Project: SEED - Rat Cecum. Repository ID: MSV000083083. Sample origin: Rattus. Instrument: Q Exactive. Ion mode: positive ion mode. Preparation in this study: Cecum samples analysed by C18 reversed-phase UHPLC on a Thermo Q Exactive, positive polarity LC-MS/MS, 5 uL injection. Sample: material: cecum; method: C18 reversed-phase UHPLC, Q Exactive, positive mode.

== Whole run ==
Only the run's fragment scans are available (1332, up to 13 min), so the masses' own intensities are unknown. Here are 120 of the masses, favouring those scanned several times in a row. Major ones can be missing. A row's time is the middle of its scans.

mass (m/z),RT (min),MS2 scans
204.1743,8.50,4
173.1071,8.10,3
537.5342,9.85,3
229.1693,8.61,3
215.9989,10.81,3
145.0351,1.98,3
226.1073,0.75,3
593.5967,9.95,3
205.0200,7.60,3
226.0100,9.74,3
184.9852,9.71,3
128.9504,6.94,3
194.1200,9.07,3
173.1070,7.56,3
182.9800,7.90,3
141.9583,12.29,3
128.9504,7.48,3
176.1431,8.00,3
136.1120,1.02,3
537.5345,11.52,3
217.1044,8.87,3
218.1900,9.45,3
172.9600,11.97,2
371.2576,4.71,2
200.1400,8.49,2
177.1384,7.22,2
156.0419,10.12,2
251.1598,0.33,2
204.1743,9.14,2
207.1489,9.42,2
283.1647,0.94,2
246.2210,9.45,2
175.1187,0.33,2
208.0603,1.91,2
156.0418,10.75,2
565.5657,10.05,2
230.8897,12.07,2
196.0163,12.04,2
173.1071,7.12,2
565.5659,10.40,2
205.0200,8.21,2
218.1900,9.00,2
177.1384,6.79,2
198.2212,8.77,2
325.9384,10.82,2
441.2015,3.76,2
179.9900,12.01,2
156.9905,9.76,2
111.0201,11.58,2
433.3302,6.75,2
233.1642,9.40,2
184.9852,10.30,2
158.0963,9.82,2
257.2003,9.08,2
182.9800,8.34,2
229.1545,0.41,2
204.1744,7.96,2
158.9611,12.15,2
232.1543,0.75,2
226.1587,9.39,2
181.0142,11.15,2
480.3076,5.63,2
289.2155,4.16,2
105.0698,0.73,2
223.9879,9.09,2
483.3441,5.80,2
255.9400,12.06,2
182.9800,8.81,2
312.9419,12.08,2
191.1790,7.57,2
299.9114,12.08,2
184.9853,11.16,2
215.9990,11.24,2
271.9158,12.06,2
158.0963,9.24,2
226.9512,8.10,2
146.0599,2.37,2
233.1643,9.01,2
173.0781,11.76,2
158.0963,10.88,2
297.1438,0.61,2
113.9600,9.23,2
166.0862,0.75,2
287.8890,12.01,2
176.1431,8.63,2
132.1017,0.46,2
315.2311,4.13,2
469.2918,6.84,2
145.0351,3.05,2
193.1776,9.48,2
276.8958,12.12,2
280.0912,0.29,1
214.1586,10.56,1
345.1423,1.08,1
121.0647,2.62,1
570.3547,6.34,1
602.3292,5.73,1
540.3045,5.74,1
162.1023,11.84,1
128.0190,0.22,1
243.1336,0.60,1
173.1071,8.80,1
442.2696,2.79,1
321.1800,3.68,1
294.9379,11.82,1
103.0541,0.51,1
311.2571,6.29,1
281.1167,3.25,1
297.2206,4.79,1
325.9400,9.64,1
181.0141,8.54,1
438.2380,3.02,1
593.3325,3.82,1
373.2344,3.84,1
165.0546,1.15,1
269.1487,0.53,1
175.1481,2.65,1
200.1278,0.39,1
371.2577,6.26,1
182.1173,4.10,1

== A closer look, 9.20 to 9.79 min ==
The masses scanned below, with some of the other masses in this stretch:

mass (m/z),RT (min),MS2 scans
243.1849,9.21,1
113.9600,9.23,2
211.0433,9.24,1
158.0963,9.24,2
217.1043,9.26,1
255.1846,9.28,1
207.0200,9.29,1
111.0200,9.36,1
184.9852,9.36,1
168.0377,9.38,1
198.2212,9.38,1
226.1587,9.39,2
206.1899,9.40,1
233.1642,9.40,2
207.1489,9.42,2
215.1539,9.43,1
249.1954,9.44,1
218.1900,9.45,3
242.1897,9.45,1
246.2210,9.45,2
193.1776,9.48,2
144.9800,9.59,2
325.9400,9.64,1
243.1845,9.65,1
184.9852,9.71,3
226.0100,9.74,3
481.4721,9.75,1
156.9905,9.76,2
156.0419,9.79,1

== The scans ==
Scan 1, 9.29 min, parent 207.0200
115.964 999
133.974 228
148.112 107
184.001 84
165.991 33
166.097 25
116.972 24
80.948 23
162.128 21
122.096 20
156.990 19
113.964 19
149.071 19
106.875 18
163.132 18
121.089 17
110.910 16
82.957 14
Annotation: Reads as inorganic or metal-containing ion. A better scan would help confirm this.

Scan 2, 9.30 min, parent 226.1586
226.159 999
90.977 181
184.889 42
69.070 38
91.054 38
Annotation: Ion formula C16H20N+; adduct and structure open. A better scan would help confirm this.

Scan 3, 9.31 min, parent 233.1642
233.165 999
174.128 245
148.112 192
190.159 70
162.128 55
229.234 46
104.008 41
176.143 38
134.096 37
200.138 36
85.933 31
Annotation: C14H21N2O+; most likely C14H20N2O as [M+H]+. No structure assigned.
Peak assignments: 134.096 = C9H12N+ loss of C5H9NO; 148.112 = C10H14N+ loss of C4H7NO; 162.128 = C11H16N+ loss of C3H5NO; 174.128 = C12H16N+ loss of C2H5NO; 176.143 = C12H18N+ loss of C2H3NO; 190.159 = C13H20N+ loss of HNCO; 233.165 = C14H21N2O+ precursor

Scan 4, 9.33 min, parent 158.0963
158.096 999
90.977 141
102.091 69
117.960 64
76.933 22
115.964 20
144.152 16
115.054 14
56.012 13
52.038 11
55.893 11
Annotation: Reads as inorganic or metal-containing ion. A better scan would help confirm this.

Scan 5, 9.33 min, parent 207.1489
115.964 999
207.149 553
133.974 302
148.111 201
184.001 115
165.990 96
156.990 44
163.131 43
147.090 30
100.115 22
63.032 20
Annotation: Tentative composition C12H19N2O+. This ion alone may not settle the call.

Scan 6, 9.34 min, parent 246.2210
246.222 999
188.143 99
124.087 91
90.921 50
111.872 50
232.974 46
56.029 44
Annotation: C17H28N+; most likely C17H27N as [M+H]+. No structure assigned.

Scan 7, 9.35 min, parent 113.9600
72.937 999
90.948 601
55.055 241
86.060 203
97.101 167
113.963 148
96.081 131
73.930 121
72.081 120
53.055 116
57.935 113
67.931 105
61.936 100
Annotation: Reads as inorganic or metal-containing ion. A better scan would help confirm this.

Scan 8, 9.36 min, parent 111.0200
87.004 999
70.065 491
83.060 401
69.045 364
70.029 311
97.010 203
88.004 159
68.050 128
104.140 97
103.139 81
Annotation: Unknown.

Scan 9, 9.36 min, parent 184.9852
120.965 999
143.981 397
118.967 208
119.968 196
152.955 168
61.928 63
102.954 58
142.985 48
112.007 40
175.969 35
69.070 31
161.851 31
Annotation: Reads as inorganic or metal-containing ion.

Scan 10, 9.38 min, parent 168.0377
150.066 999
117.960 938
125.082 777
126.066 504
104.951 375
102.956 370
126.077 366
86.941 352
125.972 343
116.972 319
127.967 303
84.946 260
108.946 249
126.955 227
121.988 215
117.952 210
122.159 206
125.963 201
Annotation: Reads as inorganic or metal-containing ion. A better scan would help confirm this.

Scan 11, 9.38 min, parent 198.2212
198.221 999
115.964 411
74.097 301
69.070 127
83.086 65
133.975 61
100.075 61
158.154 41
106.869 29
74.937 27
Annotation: C13H28N+; most likely C13H27N as [M+H]+. No structure assigned.

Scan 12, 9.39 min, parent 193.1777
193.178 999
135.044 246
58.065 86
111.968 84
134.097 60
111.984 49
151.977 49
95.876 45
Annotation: Tentative composition C13H22N+. What was isolated is the M+1 isotope of that ion.

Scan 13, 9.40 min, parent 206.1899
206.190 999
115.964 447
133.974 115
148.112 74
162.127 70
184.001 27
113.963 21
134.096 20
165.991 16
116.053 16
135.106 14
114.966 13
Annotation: By mass alone: 162.127 C11H16N+, 148.112 C10H14N+.

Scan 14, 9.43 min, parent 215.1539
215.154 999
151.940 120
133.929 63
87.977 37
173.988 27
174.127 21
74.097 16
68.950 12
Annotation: Reads as inorganic or metal-containing ion.

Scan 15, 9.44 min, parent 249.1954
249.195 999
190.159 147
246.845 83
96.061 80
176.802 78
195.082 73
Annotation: Tentative composition C15H25N2O+.

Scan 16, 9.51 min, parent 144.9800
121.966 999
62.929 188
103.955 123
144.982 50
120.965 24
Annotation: Reads as inorganic or metal-containing ion. A better scan would help confirm this.

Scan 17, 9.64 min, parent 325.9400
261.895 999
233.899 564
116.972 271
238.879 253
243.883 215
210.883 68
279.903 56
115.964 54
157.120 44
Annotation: Reads as inorganic or metal-containing ion.

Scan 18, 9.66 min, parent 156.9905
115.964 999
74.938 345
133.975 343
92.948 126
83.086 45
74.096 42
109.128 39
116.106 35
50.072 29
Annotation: Reads as inorganic or metal-containing ion.

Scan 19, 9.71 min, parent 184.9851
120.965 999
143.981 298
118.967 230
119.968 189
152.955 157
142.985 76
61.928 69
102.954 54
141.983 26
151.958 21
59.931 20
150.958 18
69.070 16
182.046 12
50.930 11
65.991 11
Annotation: Reads as inorganic or metal-containing ion.

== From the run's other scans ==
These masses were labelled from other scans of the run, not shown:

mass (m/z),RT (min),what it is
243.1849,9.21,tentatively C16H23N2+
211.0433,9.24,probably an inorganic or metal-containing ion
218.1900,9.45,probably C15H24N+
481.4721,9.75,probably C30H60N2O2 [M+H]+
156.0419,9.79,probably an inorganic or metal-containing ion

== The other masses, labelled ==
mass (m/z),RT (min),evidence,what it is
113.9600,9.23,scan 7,probably an inorganic or metal-containing ion
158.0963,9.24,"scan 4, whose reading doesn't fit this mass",unassigned
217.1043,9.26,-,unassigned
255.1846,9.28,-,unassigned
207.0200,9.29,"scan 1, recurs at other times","probably an inorganic or metal-containing ion (perhaps background, or a peak's tail)"
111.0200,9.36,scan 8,unassigned
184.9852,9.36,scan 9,probably an inorganic or metal-containing ion
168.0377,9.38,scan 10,probably an inorganic or metal-containing ion
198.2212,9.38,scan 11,probably C13H27N [M+H]+
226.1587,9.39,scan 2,probably C16H20N+
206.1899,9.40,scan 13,unassigned
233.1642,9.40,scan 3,probably C14H20N2O [M+H]+
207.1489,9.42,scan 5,tentatively C12H19N2O+
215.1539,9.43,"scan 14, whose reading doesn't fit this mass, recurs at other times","unassigned (perhaps background, or a peak's tail)"
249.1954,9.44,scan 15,tentatively C15H25N2O+
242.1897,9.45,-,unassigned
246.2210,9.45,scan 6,probably C17H27N [M+H]+
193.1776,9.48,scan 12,perhaps an isotope peak of C13H22N+
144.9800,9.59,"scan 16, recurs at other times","probably an inorganic or metal-containing ion (perhaps background, or a peak's tail)"
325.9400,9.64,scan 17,probably an inorganic or metal-containing ion
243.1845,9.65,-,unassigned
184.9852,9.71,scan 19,probably an inorganic or metal-containing ion
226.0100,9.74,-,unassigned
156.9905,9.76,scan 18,probably an inorganic or metal-containing ion